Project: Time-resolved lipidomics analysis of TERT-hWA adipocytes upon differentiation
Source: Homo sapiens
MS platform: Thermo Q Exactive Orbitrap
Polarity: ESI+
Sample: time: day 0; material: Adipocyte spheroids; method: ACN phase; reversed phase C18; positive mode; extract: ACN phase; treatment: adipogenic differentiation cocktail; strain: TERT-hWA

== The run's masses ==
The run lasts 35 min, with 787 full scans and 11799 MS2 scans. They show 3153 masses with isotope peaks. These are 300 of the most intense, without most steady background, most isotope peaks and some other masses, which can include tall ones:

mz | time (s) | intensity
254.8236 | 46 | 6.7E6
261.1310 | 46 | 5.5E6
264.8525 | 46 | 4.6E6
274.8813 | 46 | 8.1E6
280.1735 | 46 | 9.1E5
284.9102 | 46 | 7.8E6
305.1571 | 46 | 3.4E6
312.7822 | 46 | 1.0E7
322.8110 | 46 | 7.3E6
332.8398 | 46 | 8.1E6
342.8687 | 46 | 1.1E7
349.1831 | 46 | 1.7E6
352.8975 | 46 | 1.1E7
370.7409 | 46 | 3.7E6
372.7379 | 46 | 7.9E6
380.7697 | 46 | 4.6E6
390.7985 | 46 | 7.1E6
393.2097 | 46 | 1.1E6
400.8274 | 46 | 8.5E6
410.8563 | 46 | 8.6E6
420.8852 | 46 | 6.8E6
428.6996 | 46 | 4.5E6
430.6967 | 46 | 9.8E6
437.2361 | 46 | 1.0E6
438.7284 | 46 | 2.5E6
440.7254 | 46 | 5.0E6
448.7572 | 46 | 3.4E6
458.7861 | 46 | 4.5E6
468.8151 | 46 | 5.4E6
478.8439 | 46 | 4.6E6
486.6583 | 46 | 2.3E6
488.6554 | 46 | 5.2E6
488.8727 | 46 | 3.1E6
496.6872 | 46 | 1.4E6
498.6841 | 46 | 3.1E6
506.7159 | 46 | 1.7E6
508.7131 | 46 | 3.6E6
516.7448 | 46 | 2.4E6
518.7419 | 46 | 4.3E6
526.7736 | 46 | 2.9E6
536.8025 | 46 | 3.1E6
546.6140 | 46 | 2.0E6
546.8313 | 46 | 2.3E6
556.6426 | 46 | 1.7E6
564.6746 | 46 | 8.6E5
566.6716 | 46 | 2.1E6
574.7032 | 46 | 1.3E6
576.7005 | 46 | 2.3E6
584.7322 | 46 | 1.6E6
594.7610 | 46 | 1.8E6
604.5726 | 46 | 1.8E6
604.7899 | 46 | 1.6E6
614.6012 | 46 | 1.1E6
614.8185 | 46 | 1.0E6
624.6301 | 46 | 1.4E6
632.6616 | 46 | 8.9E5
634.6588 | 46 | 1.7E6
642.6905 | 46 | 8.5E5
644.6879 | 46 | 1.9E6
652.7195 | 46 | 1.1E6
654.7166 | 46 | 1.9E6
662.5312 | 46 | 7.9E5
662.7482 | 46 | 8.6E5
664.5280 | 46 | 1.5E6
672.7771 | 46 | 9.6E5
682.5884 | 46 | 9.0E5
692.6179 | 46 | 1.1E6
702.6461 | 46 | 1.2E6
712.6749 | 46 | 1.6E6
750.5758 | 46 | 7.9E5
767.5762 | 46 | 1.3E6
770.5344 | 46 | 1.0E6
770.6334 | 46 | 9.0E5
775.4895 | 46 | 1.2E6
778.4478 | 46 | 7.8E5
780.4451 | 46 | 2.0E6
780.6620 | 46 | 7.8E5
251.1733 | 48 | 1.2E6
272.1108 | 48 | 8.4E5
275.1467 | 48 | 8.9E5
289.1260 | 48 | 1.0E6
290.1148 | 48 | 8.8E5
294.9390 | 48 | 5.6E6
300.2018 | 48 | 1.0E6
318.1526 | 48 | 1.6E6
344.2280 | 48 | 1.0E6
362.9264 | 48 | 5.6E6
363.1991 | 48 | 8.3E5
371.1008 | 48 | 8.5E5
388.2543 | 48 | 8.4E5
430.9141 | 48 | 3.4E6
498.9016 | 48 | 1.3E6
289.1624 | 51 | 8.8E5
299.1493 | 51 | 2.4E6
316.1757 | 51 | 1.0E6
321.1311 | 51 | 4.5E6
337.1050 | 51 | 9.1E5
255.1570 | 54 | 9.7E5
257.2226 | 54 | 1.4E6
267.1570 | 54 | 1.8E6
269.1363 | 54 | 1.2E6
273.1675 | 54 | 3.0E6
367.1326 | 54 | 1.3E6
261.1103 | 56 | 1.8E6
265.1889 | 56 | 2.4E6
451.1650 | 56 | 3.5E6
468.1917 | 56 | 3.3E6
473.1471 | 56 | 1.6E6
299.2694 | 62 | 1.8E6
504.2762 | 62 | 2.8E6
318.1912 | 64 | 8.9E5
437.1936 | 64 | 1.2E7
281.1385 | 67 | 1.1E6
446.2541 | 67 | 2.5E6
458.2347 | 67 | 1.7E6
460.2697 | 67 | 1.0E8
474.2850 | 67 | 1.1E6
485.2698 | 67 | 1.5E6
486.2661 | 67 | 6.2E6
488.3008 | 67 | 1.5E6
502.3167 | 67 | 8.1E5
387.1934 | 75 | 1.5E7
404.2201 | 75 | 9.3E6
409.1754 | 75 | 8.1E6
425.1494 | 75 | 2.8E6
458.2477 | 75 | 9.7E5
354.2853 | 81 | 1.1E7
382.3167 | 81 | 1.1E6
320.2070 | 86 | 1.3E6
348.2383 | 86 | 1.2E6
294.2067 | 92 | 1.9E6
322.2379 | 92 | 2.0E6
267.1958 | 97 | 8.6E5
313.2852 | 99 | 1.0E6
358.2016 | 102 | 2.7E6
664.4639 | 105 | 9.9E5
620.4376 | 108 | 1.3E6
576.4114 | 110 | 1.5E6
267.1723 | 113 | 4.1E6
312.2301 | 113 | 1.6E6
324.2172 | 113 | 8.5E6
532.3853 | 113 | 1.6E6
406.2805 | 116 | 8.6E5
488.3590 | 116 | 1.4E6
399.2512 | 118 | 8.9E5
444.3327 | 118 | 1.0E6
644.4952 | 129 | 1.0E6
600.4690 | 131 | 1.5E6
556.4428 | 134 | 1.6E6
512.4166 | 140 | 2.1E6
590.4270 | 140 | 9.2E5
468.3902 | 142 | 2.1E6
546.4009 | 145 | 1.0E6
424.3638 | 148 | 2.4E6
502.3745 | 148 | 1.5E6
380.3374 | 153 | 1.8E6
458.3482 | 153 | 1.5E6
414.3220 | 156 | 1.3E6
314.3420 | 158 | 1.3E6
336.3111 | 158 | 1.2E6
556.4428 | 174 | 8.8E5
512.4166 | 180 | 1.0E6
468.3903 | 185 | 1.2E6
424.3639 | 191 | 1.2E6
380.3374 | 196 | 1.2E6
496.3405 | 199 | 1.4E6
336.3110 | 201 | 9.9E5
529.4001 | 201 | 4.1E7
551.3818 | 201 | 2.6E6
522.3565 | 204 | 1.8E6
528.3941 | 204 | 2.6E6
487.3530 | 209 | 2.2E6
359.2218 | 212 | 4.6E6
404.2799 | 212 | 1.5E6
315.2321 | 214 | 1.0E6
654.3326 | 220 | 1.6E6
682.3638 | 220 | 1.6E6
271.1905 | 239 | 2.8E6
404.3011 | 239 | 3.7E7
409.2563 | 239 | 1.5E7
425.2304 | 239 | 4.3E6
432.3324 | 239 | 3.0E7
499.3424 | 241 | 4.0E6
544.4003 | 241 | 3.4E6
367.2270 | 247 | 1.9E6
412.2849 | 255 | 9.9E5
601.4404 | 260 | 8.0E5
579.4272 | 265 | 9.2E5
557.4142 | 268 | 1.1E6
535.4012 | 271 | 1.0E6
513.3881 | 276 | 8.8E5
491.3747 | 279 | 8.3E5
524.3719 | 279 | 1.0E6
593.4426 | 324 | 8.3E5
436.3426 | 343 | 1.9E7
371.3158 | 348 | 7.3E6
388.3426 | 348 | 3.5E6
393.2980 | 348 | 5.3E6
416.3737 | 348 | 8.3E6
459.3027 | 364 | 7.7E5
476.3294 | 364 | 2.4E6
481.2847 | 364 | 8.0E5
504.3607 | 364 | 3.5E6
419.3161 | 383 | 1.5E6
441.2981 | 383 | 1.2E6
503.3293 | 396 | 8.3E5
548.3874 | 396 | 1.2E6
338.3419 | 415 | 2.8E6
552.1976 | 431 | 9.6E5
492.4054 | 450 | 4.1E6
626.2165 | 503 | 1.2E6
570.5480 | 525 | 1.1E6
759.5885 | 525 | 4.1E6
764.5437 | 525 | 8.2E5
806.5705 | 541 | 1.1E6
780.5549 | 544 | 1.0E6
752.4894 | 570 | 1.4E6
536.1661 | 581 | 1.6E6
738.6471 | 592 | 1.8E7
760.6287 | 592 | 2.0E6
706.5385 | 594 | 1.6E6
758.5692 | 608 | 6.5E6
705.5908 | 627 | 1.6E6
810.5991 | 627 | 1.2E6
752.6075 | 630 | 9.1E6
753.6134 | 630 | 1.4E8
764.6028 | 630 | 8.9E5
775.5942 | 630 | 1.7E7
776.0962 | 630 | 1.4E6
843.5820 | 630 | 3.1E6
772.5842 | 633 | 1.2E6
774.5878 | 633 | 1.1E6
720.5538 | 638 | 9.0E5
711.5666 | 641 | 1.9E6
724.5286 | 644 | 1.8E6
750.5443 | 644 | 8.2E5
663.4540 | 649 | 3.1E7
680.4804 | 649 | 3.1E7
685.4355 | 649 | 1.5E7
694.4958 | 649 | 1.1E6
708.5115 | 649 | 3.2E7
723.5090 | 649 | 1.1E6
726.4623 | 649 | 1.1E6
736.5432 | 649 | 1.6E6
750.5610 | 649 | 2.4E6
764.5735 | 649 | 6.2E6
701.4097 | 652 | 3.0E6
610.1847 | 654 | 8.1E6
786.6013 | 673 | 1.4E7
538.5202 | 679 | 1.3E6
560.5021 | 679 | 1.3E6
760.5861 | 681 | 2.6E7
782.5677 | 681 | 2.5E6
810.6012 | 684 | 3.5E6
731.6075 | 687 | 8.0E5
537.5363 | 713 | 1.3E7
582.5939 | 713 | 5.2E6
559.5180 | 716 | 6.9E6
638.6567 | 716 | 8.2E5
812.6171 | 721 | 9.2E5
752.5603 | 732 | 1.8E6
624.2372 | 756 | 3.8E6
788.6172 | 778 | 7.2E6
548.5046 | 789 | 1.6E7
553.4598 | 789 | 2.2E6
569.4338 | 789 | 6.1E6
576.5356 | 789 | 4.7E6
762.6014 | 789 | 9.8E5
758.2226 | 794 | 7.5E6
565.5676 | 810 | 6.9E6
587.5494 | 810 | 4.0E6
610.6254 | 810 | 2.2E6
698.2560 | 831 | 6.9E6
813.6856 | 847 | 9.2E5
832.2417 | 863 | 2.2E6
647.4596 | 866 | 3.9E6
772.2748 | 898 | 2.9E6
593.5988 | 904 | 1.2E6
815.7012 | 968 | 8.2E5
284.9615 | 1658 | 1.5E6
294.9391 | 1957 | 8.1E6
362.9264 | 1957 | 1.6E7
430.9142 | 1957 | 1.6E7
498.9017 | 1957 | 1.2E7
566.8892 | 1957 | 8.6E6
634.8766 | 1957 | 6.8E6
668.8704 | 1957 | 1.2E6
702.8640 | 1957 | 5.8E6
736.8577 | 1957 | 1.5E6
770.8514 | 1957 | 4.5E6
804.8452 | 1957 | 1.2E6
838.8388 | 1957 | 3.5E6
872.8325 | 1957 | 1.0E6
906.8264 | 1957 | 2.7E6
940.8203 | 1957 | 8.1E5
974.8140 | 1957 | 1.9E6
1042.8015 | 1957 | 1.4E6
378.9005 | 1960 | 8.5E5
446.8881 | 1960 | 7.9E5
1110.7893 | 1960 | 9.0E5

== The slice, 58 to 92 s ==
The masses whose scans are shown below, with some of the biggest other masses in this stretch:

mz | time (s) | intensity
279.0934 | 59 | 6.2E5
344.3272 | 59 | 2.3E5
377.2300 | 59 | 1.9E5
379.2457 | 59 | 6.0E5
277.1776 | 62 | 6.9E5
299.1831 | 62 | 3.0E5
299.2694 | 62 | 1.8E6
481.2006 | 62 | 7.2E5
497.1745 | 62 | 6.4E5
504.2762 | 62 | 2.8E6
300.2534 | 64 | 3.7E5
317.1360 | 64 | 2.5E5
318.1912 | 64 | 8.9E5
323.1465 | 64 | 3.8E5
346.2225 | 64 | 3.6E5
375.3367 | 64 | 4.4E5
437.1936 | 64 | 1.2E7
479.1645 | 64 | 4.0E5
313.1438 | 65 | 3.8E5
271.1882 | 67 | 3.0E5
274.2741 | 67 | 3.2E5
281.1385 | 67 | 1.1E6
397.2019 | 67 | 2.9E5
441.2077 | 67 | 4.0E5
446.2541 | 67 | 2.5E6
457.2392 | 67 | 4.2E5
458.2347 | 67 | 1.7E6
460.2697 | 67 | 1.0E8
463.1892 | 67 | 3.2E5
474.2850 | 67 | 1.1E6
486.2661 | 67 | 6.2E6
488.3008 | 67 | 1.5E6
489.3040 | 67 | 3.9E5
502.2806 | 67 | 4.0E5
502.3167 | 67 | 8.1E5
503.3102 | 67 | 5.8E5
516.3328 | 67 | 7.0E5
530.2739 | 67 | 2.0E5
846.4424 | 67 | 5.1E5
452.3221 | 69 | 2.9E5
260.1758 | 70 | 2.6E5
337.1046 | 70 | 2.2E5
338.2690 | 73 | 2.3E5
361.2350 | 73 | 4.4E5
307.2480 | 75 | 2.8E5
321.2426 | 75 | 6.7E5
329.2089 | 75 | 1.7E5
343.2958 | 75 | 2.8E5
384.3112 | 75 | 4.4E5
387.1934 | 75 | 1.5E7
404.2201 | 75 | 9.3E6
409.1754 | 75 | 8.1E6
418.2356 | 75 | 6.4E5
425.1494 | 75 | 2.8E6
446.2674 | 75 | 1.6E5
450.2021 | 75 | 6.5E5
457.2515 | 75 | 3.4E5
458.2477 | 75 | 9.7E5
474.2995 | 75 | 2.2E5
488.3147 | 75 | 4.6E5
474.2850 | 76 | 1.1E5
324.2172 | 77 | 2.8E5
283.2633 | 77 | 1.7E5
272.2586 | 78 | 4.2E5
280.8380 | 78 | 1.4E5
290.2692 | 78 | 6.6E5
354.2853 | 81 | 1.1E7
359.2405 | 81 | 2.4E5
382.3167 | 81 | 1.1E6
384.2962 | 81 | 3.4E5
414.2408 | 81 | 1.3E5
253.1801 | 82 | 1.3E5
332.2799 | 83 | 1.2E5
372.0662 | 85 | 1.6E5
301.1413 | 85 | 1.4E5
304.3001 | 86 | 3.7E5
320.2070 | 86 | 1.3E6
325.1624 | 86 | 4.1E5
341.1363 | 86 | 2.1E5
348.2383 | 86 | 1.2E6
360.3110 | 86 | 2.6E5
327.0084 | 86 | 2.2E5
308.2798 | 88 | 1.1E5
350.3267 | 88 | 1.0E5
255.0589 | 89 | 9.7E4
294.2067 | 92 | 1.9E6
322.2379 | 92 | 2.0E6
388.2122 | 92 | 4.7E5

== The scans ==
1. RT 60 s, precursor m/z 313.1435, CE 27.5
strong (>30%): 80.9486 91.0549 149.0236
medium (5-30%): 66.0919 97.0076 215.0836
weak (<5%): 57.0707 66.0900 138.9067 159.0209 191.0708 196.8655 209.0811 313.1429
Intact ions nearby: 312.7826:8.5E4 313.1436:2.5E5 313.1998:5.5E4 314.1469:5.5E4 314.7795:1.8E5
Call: [M+H]+ of C19H20O4; a weak lead is Benzyl butyl phthalate, CCCCOC(=O)c1ccccc1C(=O)OCc1ccccc1 or something close to it. Estimated probability 0.56. Likely class: Benzene and substituted derivatives. This scan alone may not settle the call. The spectrum may be mixed.
Annotated peaks:
- 313.1429 precursor
- 149.0236 C8H5O3+ (C11H16O lost)
- 91.0549 C7H7+
Possible structures for C19H20O4 [M+H]+ (probability):
- Benzyl butyl phthalate, CCCCOC(=O)c1ccccc1C(=O)OCc1ccccc1, p=0.35
- not listed, p=0.65

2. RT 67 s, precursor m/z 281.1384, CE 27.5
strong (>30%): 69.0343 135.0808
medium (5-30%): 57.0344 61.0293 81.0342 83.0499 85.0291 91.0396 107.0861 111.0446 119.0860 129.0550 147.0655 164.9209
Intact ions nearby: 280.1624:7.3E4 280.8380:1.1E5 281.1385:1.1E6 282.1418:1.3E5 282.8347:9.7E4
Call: The ion is C15H21O5+. Estimated probability 1.00.
Annotated peaks:
- 147.0655 C6H11O4+ (C9H10O lost)
- 135.0808 C9H11O+ (C6H10O4 lost)
- 129.0550 C6H9O3+ (C9H12O2 lost)
- 119.0860 C9H11+ (C6H10O5 lost)
- 111.0446 C6H7O2+ (C9H14O3 lost)
- 107.0861 C8H11+ (C7H10O5 lost)
- 91.0396 C3H7O3+ (C12H14O2 lost)
- 85.0291 C4H5O2+ (C11H16O3 lost)
- 83.0499 C5H7O+ (C10H14O4 lost)
- 81.0342 C5H5O+
- 69.0343 C4H5O+
- 61.0293 C2H5O2+
- 57.0344 C3H5O+
Possible structures for C15H22O6 [M+H-H2O]+ (probability):
- Cc1ccc(C2OC(CO)C(O)C(C(O)CO)O2)cc1C, p=0.27
- Cc1ccc(C2OCC(O)C(C(O)C(O)CO)O2)cc1C, p=0.09
- Cc1ccc(C2OCC(O)C(C(O)C(O)CO)O2)c(C)c1, p=0.07
- not listed, p=0.57

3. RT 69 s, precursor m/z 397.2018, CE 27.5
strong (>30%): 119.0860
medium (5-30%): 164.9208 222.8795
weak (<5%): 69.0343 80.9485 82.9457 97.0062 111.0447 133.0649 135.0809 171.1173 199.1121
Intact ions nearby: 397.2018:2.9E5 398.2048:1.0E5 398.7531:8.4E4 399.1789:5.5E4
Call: The ion is C24H29O5+. Estimated probability 0.96.
Annotated peaks:
- 119.0860 C9H11+
Possible structures for C24H30O6 [M+H-H2O]+ (probability):
- Dimethyldibenzylidene sorbitol, Cc1ccc(C2OC3COC(c4ccc(C)c(C)c4)OC3C(C(O)CO)O2)cc1C, p=0.21
- Cc1ccc(C)c(C2OC3COC(c4cc(C)ccc4C)OC3C(C(O)CO)O2)c1, p=0.07
- not listed, p=0.72

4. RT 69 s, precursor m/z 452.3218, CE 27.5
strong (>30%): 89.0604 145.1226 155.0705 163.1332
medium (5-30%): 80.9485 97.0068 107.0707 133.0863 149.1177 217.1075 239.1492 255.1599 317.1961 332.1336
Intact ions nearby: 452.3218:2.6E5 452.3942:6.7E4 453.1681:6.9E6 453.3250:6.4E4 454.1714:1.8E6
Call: [M+NH4]+ of C22H42O8; best candidate, uncertain: Bis[2-(2-butoxyethoxy)ethyl] hexandioate, CCCCOCCOCCOC(=O)CCCCC(=O)OCCOCCOCCCC. Estimated probability 0.70.
Annotated peaks:
- 239.1492 C10H23O6+
- 217.1075 C10H17O5+
- 163.1332 C8H19O3+
- 155.0705 C8H11O3+
- 149.1177 C7H17O3+
- 145.1226 C8H17O2+
- 133.0863 C6H13O3+
- 107.0707 C4H11O3+
- 89.0604 C4H9O2+
Possible structures for C22H42O8 [M+NH4]+ (probability):
- Bis[2-(2-butoxyethoxy)ethyl] hexandioate, CCCCOCCOCCOC(=O)CCCCC(=O)OCCOCCOCCCC, p=0.70
- not listed, p=0.30

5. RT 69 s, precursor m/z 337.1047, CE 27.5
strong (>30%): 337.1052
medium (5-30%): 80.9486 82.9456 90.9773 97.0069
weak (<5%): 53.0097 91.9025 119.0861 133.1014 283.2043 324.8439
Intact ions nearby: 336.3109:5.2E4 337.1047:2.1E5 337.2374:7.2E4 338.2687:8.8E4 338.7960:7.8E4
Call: By mass alone: 133.1014 C10H13+, 119.0861 C9H11+. No formula scored well. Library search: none.

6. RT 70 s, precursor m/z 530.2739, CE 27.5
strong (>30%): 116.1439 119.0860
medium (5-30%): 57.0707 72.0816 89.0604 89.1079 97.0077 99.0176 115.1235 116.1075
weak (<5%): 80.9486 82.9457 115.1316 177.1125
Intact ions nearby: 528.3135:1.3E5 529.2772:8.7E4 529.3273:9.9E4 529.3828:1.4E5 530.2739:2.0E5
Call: By mass alone: 119.0860 C9H11+, 116.1439 C7H18N+, 116.1075 C6H14NO+, 115.1235 C6H15N2+, 89.1079 C4H13N2+, 89.0604 C4H9O2+. No formula scored well. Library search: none.

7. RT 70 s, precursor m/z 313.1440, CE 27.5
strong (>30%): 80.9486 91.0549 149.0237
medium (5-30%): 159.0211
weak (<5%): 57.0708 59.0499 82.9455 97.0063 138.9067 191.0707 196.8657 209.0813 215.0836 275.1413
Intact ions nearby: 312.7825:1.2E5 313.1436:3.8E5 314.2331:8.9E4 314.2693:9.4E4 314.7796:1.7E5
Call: Likely Benzyl butyl phthalate, CCCCOC(=O)c1ccccc1C(=O)OCc1ccccc1 or a close isomer (C19H20O4, [M+H]+). Estimated probability 0.80. Likely class: Benzene and substituted derivatives.
Annotated peaks:
- 209.0813 C11H13O4+ (C8H8 lost)
- 149.0237 C8H5O3+ (C11H16O lost)
- 91.0549 C7H7+

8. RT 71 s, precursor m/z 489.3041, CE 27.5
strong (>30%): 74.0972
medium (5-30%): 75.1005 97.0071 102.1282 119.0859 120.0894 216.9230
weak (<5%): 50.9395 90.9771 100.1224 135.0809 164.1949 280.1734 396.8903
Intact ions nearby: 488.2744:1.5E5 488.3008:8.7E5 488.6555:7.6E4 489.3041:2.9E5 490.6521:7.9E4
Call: By mass alone: 119.0859 C9H11+, 102.1282 C6H16N+. No formula scored well. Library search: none.

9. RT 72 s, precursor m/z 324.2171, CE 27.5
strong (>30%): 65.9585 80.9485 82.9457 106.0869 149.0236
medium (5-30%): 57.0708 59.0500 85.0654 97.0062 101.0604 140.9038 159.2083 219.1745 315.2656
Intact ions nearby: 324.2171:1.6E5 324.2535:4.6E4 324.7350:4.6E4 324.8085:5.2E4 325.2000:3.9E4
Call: Best ion formula, uncertain: C18H30NO4+. This scan alone may not settle the call. Much of the strong signal is not assigned to this ion.

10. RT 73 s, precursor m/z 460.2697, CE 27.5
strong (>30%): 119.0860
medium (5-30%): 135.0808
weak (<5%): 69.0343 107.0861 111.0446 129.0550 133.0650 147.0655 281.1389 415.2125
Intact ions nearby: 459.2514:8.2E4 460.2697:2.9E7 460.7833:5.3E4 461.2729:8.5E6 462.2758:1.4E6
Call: Tentative formulas, best first: C26H38NO6+ 0.90. If C26H38NO6+: fragment formulas: 135.0808 C9H11O+, 119.0860 C9H11+. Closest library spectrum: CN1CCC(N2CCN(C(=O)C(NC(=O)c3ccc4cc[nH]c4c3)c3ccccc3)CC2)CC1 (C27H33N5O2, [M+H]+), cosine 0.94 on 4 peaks; too weak to name it.

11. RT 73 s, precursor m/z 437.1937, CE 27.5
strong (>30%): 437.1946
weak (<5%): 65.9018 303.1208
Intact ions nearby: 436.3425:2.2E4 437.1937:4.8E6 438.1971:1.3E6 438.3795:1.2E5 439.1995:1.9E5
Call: Best ion formula, uncertain: C24H30NaO6+. This scan alone may not settle the call. Estimated probability 0.70.
Annotated peaks:
- 437.1946 precursor
- 303.1208 C15H20NaO5+ (C9H10O lost)

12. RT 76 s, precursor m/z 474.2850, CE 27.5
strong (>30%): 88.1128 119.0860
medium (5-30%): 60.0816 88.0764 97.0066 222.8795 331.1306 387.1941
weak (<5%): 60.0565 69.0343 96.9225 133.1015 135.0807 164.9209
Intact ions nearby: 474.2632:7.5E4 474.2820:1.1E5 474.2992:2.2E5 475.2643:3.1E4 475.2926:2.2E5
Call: By mass alone: 119.0860 C9H11+, 88.1128 C5H14N+, 88.0764 C4H10NO+. No formula scored well. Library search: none. The spectrum may be mixed.

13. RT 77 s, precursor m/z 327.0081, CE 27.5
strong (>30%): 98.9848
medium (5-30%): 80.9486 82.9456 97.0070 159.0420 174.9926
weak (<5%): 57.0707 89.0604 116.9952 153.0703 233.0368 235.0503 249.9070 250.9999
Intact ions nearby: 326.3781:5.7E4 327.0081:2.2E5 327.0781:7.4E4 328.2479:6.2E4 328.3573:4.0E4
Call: Best ion formula, uncertain: C9H19Cl3O4P+.

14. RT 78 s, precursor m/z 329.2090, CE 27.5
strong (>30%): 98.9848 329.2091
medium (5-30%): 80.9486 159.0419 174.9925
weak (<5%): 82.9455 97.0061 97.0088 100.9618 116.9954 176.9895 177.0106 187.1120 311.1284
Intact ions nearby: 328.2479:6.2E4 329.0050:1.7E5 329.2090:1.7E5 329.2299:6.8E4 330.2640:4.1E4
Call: Best ion formula, uncertain: C16H34KO4+. Another ion of the same compound would help confirm this. Estimated probability 0.66. The spectrum may be mixed.
Annotated peaks:
- 329.2091 precursor
- 159.0419 C5H12KO3+ (C11H22O lost)
- 98.9848 C2H4KO2+

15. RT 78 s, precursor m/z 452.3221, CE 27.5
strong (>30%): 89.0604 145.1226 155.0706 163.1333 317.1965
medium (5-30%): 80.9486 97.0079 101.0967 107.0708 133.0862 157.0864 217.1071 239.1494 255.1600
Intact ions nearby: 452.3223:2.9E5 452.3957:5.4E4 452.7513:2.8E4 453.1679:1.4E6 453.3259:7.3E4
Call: Likely Bis[2-(2-butoxyethoxy)ethyl] hexandioate, CCCCOCCOCCOC(=O)CCCCC(=O)OCCOCCOCCCC (C22H42O8, [M+NH4]+). Estimated probability 0.71.
Annotated peaks:
- 239.1494 C10H23O6+
- 217.1071 C10H17O5+
- 163.1333 C8H19O3+ (*OCCOCCOCCCC)
- 157.0864 C8H13O3+
- 155.0706 C8H11O3+
- 145.1226 C8H17O2+ (*CCOCCOCCCC)
- 133.0862 C6H13O3+
- 107.0708 C4H11O3+
- 101.0967 C6H13O+ (*CCOCCCC)
- 89.0604 C4H9O2+
Possible structures for C22H42O8 [M+NH4]+ (probability):
- Bis[2-(2-butoxyethoxy)ethyl] hexandioate, CCCCOCCOCCOC(=O)CCCCC(=O)OCCOCCOCCCC, p=0.71
- not listed, p=0.29

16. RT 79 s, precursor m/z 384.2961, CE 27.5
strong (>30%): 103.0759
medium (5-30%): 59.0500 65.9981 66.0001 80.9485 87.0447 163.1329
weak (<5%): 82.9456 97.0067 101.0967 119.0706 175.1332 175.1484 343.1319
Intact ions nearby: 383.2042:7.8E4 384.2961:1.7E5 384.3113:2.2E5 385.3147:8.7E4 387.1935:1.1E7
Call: Likely formula C18H38O7 ([M+NH4]+, ion C18H42NO7+). Estimated probability 0.91. Likely class: Organooxygen compounds.
Annotated peaks:
- 163.1329 C8H19O3+
- 119.0706 C5H11O3+
- 103.0759 C5H11O2+
- 87.0447 C4H7O2+
- 59.0500 C3H7O+
Possible structures for C18H38O7 [M+NH4]+ (probability):
- CCCCOCCOCCOCOCOCCOCCOCCCC (in silico), p=0.21
- not listed, p=0.79

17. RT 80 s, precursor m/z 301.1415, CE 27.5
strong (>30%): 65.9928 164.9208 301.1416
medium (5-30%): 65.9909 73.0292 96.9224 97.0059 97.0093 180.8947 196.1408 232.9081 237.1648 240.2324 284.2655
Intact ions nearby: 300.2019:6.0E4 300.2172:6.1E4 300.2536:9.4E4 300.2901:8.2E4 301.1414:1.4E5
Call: Best ion formula, uncertain: C16H22NaO4+. This scan alone may not settle the call. Much of the strong signal is not assigned to this ion.

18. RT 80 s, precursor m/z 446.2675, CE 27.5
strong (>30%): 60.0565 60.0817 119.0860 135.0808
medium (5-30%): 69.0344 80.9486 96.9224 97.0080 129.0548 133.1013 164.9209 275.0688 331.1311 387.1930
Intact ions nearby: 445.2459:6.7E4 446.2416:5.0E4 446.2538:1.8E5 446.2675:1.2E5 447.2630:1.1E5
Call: By mass alone: 135.0808 C9H11O+, 133.1013 C10H13+, 129.0548 C6H9O3+, 119.0860 C9H11+. No formula scored well. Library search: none. The spectrum may be mixed.

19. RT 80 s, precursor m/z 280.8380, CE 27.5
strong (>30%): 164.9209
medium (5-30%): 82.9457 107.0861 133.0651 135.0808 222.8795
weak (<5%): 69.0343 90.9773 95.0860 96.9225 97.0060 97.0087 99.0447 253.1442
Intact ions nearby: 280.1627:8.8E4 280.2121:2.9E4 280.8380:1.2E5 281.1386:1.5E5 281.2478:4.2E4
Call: Likely inorganic or metal-containing ion. Estimated probability 0.80. The spectrum may be mixed.

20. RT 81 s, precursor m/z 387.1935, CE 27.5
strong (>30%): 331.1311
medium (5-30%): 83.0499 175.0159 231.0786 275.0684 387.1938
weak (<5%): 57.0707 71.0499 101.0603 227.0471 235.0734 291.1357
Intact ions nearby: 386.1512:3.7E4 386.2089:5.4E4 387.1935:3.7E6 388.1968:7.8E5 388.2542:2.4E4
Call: Best ion formula, uncertain: C21H27N2O5+.

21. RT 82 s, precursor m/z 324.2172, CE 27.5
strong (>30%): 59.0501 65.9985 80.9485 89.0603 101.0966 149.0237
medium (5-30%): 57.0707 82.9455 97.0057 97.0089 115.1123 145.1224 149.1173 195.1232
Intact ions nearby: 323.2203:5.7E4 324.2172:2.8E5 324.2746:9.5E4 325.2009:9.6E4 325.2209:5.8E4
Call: Best ion formula, uncertain: C18H30NO4+. Estimated probability 0.60. Likely class: Benzene and substituted derivatives.
Annotated peaks:
- 149.1173 C7H17O3+ (C11H13NO lost)
- 149.0237 C8H5O3+
- 145.1224 C8H17O2+ (C10H13NO2 lost)
- 115.1123 C7H15O+
- 101.0966 C6H13O+
- 59.0501 C3H7O+
- 57.0707 C4H9+

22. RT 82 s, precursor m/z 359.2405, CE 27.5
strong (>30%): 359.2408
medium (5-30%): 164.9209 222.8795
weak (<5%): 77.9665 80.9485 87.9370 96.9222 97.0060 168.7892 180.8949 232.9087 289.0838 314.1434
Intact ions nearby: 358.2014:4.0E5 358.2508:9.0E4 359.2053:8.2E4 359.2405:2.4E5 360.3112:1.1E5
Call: The ion is C17H36NaO6+. Another ion of the same compound would help confirm this.

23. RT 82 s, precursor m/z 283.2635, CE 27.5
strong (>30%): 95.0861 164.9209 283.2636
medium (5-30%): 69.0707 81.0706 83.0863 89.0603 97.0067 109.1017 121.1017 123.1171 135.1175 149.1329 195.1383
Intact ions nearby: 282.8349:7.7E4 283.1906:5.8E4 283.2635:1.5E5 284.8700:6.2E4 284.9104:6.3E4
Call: Likely formula C18H34O2 ([M+H]+, ion C18H35O2+). Estimated probability 0.90. The spectrum may be mixed.
Annotated peaks:
- 283.2636 precursor
- 149.1329 C11H17+
- 135.1175 C10H15+
- 123.1171 C9H15+ (C9H20O2 lost)
- 121.1017 C9H13+
- 109.1017 C8H13+ (C10H22O2 lost)
- 95.0861 C7H11+ (C11H24O2 lost)
- 83.0863 C6H11+
- 81.0706 C6H9+
- 69.0707 C5H9+

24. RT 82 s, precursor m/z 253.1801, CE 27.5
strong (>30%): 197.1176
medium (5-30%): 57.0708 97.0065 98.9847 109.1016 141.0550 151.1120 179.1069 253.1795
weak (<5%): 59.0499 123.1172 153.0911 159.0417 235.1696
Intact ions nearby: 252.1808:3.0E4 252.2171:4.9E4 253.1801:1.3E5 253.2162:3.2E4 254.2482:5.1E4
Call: Likely formula C15H24O3 ([M+H]+, ion C15H25O3+). Estimated probability 0.95.
Annotated peaks:
- 253.1795 precursor
- 235.1696 C15H23O2+ (H2O lost)
- 197.1176 C11H17O3+ (C4H8 lost)
- 179.1069 C11H15O2+ (C4H10O lost)
- 153.0911 C9H13O2+ (C6H12O lost)
- 151.1120 C10H15O+ (C5H10O2 lost)
- 141.0550 C7H9O3+ (C8H16 lost)
- 123.1172 C9H15+ (C6H10O3 lost)
- 109.1016 C8H13+ (C7H12O3 lost)
- 59.0499 C3H7O+ (C12H18O2 lost)
- 57.0708 C4H9+ (C11H16O3 lost)

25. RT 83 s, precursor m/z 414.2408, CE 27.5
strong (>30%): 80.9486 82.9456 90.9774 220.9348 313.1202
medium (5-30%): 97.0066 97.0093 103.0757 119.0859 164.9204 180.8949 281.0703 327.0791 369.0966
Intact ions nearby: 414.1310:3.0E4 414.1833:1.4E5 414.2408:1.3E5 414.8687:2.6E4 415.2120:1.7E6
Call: By mass alone: 119.0859 C9H11+, 103.0757 C5H11O2+. No formula scored well. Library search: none. The spectrum may be mixed.

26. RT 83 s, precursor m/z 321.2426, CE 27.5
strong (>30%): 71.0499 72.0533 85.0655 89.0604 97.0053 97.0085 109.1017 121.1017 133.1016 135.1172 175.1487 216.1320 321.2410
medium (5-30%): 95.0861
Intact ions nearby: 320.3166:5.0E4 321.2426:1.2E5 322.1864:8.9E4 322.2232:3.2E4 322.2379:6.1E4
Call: The ion is C20H33O3+. Estimated probability 0.99.
Annotated peaks:
- 321.2410 precursor
- 175.1487 C13H19+ (C7H14O3 lost)
- 135.1172 C10H15+ (C10H18O3 lost)
- 133.1016 C10H13+ (C10H20O3 lost)
- 121.1017 C9H13+
- 109.1017 C8H13+
- 95.0861 C7H11+
- 85.0655 C5H9O+
- 71.0499 C4H7O+

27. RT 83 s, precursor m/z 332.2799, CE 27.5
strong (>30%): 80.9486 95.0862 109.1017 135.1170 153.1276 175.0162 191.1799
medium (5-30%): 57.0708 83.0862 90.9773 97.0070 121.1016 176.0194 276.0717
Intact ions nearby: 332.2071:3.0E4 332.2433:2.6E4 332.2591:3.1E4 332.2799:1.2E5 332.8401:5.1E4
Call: Likely formula C18H34O4 ([M+NH4]+, ion C18H38NO4+). Estimated probability 0.76.
Annotated peaks:
- 153.1276 C10H17O+
- 135.1170 C10H15+
- 121.1016 C9H13+
- 109.1017 C8H13+
- 95.0862 C7H11+
- 83.0862 C6H11+
- 57.0708 C4H9+

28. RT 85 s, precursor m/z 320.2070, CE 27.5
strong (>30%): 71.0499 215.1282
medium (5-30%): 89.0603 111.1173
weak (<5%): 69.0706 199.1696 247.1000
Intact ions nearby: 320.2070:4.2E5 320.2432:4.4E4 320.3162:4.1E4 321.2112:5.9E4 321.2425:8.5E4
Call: Likely Tributyrin (C4:0), CCCC(=O)OCC(COC(=O)CCC)OC(=O)CCC (C15H26O6, [M+NH4]+). Estimated probability 0.80.
Annotated peaks:
- 215.1282 C11H19O4+ (C4H11NO2 lost)
- 111.1173 C8H15+
- 89.0603 C4H9O2+ (*OC(=O)CCC)
- 71.0499 C4H7O+ (*C(=O)CCC)
Possible structures for C15H26O6 [M+NH4]+ (probability):
- Tributyrin (C4:0), CCCC(=O)OCC(COC(=O)CCC)OC(=O)CCC, p=0.80
- 2,3-bis(2-methylpropanoyloxy)propyl 2-methylpropanoate, CC(C)C(=O)OCC(COC(=O)C(C)C)OC(=O)C(C)C, p=0.04
- not listed, p=0.16

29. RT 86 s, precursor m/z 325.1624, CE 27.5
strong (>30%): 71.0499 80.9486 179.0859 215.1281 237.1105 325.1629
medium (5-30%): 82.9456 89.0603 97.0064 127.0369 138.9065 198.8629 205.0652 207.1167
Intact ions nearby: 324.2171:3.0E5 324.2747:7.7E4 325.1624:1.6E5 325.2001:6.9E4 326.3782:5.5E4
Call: Appears at about the same time as scan 28, and the two masses fit one molecule, C15H26O6, as [M+NH4]+ there and [M+Na]+ here. Likely Tributyrin (C4:0), CCCC(=O)OCC(COC(=O)CCC)OC(=O)CCC (C15H26O6, [M+Na]+). Estimated probability 0.83. The spectrum may be mixed.
Annotated peaks:
- 325.1629 precursor
- 237.1105 C11H18NaO4+ (C4H8O2 lost)
- 215.1281 C11H19O4+ (C4H7NaO2 lost)
- 127.0369 C4H8NaO3+ (C11H18O3 lost)
- 89.0603 C4H9O2+ (*OC(=O)CCC)
- 71.0499 C4H7O+ (*C(=O)CCC)
Possible structures for C15H26O6 [M+Na]+ (probability):
- Tributyrin (C4:0), CCCC(=O)OCC(COC(=O)CCC)OC(=O)CCC, p=0.83
- 1,1-di(butanoyloxy)propyl butanoate, CCCC(=O)OC(CC)(OC(=O)CCC)OC(=O)CCC, p=0.04
- 2,3-bis(2-methylpropanoyloxy)propyl 2-methylpropanoate, CC(C)C(=O)OCC(COC(=O)C(C)C)OC(=O)C(C)C, p=0.03
- not listed, p=0.10

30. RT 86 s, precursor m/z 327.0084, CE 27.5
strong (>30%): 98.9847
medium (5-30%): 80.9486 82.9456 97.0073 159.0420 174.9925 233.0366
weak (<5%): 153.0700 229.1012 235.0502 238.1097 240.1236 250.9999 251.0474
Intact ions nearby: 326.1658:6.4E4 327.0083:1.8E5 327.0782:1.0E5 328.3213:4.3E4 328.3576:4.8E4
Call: Best ion formula, uncertain: C9H19Cl3O4P+. The spectrum may be mixed.

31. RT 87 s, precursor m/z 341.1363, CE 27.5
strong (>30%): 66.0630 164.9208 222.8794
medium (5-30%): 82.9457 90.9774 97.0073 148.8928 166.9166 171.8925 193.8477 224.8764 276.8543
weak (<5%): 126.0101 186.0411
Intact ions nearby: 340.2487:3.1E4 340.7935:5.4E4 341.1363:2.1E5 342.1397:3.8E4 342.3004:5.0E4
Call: Elutes with scan 28, and together they fit one molecule, C15H26O6, as [M+NH4]+ there and [M+K]+ here. That would make the ion C15H26KO6+.

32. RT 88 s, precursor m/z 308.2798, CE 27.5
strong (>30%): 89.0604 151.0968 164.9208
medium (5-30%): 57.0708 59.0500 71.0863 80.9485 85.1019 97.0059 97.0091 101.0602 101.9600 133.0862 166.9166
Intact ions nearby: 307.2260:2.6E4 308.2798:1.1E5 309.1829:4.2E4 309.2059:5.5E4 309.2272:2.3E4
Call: Likely formula C16H34O4 ([M+NH4]+, ion C16H38NO4+). Estimated probability 0.84.
Annotated peaks:
- 151.0968 C6H15O4+ (C10H23N lost)
- 101.0602 C5H9O2+
- 85.1019 C6H13+
- 71.0863 C5H11+
- 59.0500 C3H7O+
- 57.0708 C4H9+
Possible structures for C16H34O4 [M+NH4]+ (probability):
- 2-[2-(2-decoxyethoxy)ethoxy]ethanol, CCCCCCCCCCOCCOCCOCCO, p=0.21
- 2-[2-(2-decan-2-yloxyethoxy)ethoxy]ethanol, CCCCCCCCC(C)OCCOCCOCCO, p=0.16
- 2-[2-[2-(3-methylnonoxy)ethoxy]ethoxy]ethanol, CCCCCCC(C)CCOCCOCCOCCO, p=0.03
- 2-[2-(2-decan-3-yloxyethoxy)ethoxy]ethanol, CCCCCCCC(CC)OCCOCCOCCO, p=0.03
- not listed, p=0.57

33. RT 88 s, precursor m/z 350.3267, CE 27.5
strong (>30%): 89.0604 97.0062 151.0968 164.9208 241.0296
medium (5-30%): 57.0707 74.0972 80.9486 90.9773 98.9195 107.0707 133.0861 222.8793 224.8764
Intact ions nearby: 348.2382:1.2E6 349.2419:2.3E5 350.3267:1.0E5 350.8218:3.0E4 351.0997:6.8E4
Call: Best ion formula, uncertain: C19H44NO4+. Much of the strong signal is not assigned to this ion. The spectrum may be mixed.

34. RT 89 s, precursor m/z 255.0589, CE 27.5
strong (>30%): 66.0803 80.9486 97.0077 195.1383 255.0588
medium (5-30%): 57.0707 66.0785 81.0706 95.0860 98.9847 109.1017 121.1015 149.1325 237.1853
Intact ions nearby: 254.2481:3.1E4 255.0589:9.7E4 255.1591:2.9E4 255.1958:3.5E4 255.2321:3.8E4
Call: No formula scored well. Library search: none. The spectrum may be mixed.

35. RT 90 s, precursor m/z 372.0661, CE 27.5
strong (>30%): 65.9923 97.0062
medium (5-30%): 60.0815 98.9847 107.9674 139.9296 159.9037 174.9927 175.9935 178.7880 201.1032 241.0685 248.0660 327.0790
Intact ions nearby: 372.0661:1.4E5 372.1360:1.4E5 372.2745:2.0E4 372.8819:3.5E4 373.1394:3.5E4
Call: Likely inorganic or metal-containing ion. This scan alone may not settle the call. Estimated probability 0.78. The spectrum may be mixed.

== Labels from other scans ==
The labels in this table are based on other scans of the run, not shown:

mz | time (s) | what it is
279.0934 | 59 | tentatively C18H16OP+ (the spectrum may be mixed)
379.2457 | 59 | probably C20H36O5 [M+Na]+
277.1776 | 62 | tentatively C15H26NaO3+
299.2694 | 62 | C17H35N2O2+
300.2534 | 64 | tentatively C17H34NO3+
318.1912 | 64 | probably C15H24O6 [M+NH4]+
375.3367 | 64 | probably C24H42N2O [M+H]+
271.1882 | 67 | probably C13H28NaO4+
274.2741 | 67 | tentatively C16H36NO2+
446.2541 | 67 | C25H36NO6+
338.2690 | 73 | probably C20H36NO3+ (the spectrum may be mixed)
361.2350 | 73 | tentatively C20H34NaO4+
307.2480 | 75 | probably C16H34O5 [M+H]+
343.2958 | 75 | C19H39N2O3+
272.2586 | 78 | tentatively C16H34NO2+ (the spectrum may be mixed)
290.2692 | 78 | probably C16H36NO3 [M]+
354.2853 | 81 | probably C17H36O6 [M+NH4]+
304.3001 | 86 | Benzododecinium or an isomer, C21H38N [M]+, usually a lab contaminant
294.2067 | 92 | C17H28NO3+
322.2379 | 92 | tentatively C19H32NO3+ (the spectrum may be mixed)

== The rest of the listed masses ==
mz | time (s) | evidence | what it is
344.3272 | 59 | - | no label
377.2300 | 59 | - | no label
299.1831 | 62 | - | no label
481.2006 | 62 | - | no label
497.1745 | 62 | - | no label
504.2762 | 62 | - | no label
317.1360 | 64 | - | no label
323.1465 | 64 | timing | probably [M+Na]+ of the molecule that gives 318.1912 (C15H24O6)
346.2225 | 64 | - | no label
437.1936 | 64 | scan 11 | tentatively C24H30NaO6+
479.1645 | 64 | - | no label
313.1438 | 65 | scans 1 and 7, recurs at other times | likely Benzyl butyl phthalate or an isomer, C19H20O4 [M+H]+, usually a lab contaminant (perhaps background, or a peak's tail)
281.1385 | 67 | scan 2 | C15H21O5+
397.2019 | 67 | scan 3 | C24H29O5+
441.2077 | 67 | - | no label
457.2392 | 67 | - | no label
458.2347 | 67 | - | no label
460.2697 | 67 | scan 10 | no label
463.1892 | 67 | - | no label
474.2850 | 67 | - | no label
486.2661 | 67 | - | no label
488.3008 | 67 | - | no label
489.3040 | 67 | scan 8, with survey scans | probably an isotope peak of 488.3008
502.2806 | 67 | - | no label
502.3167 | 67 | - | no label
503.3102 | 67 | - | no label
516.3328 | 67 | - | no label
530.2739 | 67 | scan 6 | no label
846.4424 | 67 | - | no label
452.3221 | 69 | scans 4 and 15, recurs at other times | likely Bis[2-(2-butoxyethoxy)ethyl] hexandioate, C22H42O8 [M+NH4]+, usually a lab contaminant (perhaps background, or a peak's tail)
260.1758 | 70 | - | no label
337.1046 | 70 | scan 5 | no label
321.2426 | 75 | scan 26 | C20H33O3+
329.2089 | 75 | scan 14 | tentatively C16H34KO4+ (the spectrum may be mixed)
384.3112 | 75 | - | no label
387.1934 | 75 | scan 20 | tentatively C21H27N2O5+, which with 409.1754, 404.2201 and 425.1494 fits [M+H]+ of C21H26N2O5
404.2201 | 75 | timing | probably [M+NH4]+ of the molecule that gives 387.1934 (tentatively C21H26N2O5)
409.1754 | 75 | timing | probably [M+Na]+ of the molecule that gives 387.1934 (tentatively C21H26N2O5)
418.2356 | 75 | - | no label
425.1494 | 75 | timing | probably [M+K]+ of the molecule that gives 387.1934 (tentatively C21H26N2O5)
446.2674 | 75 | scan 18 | no label
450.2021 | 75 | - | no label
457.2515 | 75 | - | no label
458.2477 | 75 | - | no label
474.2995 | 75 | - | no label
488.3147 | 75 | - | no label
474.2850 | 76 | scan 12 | no label
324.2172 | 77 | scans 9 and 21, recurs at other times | tentatively C18H30NO4+ (the spectrum may be mixed) (perhaps background, or a peak's tail)
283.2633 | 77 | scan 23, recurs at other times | probably C18H34O2 [M+H]+ (the spectrum may be mixed) (perhaps background, or a peak's tail)
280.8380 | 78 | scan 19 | probably an inorganic or metal-containing ion
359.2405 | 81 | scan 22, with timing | probably [M+Na]+ of the molecule that gives 354.2853 (C17H36O6)
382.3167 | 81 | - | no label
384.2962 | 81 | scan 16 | probably C18H38O7 [M+NH4]+
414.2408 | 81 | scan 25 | no label
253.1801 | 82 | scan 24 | probably C15H24O3 [M+H]+
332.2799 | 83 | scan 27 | probably C18H34O4 [M+NH4]+
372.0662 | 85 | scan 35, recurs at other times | probably an inorganic or metal-containing ion (perhaps background, or a peak's tail)
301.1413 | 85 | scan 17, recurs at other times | tentatively C16H22NaO4+ (the spectrum may be mixed) (perhaps background, or a peak's tail)
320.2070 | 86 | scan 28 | likely Tributyrin (C4:0), C15H26O6 [M+NH4]+
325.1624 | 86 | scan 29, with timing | probably [M+Na]+ of the molecule that gives 320.2070 (likely Tributyrin (C4:0))
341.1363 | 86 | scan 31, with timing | probably [M+K]+ of the molecule that gives 320.2070 (likely Tributyrin (C4:0))
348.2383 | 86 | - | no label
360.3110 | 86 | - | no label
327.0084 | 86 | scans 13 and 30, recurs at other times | tentatively C9H19Cl3O4P+ (perhaps background, or a peak's tail)
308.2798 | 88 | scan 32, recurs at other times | probably C16H34O4 [M+NH4]+ (perhaps background, or a peak's tail)
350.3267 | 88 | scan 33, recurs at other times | tentatively C19H44NO4+ (the spectrum may be mixed) (perhaps background, or a peak's tail)
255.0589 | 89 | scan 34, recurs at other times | no label (perhaps background, or a peak's tail)
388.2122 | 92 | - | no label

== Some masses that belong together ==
- At 64 s, 2 masses probably come from one molecule, C15H24O6: 318.1912 [M+NH4]+ and 323.1465 [M+Na]+.
- At 75 s, 4 masses probably come from one molecule, C21H26N2O5: 387.1934 [M+H]+, 409.1754 [M+Na]+, 404.2201 [M+NH4]+ and 425.1494 [M+K]+.
- At 81 s, 2 masses probably come from one molecule, C17H36O6: 354.2853 [M+NH4]+ and 359.2405 [M+Na]+.
- At 86 s, 3 masses probably come from one molecule, likely Tributyrin (C4:0) (C15H26O6): 320.2070 [M+NH4]+, 325.1624 [M+Na]+ and 341.1363 [M+K]+.